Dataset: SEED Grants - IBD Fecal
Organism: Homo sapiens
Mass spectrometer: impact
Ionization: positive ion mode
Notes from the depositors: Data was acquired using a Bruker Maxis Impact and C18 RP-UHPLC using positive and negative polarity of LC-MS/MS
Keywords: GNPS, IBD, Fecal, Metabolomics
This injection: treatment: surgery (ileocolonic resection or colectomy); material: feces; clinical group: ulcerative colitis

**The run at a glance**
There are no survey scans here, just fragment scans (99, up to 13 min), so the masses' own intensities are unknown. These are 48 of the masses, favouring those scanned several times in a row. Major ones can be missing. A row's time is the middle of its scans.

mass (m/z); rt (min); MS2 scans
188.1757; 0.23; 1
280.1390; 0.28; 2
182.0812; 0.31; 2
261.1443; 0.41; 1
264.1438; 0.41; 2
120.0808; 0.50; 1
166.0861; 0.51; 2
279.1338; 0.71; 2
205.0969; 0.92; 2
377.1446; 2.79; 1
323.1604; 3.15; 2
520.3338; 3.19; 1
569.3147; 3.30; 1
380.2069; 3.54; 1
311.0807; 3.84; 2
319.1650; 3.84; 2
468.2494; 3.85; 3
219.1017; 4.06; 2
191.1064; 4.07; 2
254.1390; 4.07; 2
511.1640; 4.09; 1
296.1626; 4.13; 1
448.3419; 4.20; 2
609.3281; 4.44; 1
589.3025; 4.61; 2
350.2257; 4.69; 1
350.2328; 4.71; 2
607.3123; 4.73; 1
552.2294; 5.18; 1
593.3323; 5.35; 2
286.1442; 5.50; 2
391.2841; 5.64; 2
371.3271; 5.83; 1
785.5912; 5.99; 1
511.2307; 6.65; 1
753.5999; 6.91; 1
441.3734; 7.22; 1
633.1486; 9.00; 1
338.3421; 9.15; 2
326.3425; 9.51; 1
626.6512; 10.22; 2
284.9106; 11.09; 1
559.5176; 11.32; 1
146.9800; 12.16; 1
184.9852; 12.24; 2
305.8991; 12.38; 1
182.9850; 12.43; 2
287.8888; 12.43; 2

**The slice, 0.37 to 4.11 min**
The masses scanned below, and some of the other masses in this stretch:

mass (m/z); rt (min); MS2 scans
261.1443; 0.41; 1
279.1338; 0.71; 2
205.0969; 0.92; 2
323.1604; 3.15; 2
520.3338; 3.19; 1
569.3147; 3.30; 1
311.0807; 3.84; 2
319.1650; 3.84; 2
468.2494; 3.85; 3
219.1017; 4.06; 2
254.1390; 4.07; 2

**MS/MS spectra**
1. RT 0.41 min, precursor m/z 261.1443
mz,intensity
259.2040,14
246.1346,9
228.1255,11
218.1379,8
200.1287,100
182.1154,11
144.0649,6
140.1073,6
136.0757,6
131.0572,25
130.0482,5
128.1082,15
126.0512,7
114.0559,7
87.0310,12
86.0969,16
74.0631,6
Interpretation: Best ion formula, uncertain: C11H21N2O5+. Estimated probability 0.86.
Annotated peaks:
  218.1379 C10H20NO4+
  200.1287 C10H18NO3+
  144.0649 C6H10NO3+
  140.1073 C8H14NO+
  136.0757 C8H10NO+
  114.0559 C5H8NO2+
  86.0969 C5H12N+

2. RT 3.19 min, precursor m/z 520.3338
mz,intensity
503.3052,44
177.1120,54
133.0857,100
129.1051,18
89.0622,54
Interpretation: Likely undecaethylene glycol, OCCOCCOCCOCCOCCOCCOCCOCCOCCOCCOCCO (C22H46O12, [M+NH4]+). Estimated probability 0.85. Likely class: Organooxygen compounds.
Candidates for C22H46O12 [M+NH4]+, with the chance of each:
  85% undecaethylene glycol, OCCOCCOCCOCCOCCOCCOCCOCCOCCOCCOCCO
  15% none of these
Annotated peaks:
  503.3052 C22H47O12+
  177.1120 C8H17O4+ from *CCOCCOCCOCCO
  133.0857 C6H13O3+ from *CCOCCOCCO

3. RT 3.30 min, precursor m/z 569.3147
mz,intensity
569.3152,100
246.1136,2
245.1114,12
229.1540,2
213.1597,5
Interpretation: Best ion formula, uncertain: C24H50NaO13+. Another ion of the same compound would help confirm this.

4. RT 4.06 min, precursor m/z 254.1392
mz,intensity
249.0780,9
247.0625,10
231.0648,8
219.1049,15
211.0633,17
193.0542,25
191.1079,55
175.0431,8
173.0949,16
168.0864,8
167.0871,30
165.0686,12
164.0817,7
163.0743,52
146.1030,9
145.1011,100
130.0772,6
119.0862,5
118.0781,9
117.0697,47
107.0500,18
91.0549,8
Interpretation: Ion formula C13H20NO4+; adduct and structure open. This scan alone may not settle the call.

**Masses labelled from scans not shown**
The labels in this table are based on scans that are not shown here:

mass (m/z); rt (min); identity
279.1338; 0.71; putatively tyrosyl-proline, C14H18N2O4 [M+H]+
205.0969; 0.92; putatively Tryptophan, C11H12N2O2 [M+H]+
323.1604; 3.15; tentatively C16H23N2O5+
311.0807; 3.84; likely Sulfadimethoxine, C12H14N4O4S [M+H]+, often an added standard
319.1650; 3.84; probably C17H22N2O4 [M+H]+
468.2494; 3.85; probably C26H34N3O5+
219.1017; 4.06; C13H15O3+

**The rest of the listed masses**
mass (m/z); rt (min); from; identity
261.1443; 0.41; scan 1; tentatively C11H21N2O5+
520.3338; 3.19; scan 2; likely undecaethylene glycol, C22H46O12 [M+NH4]+, usually a lab contaminant
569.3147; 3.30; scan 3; tentatively C24H50NaO13+
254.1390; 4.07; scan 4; probably C13H20NO4+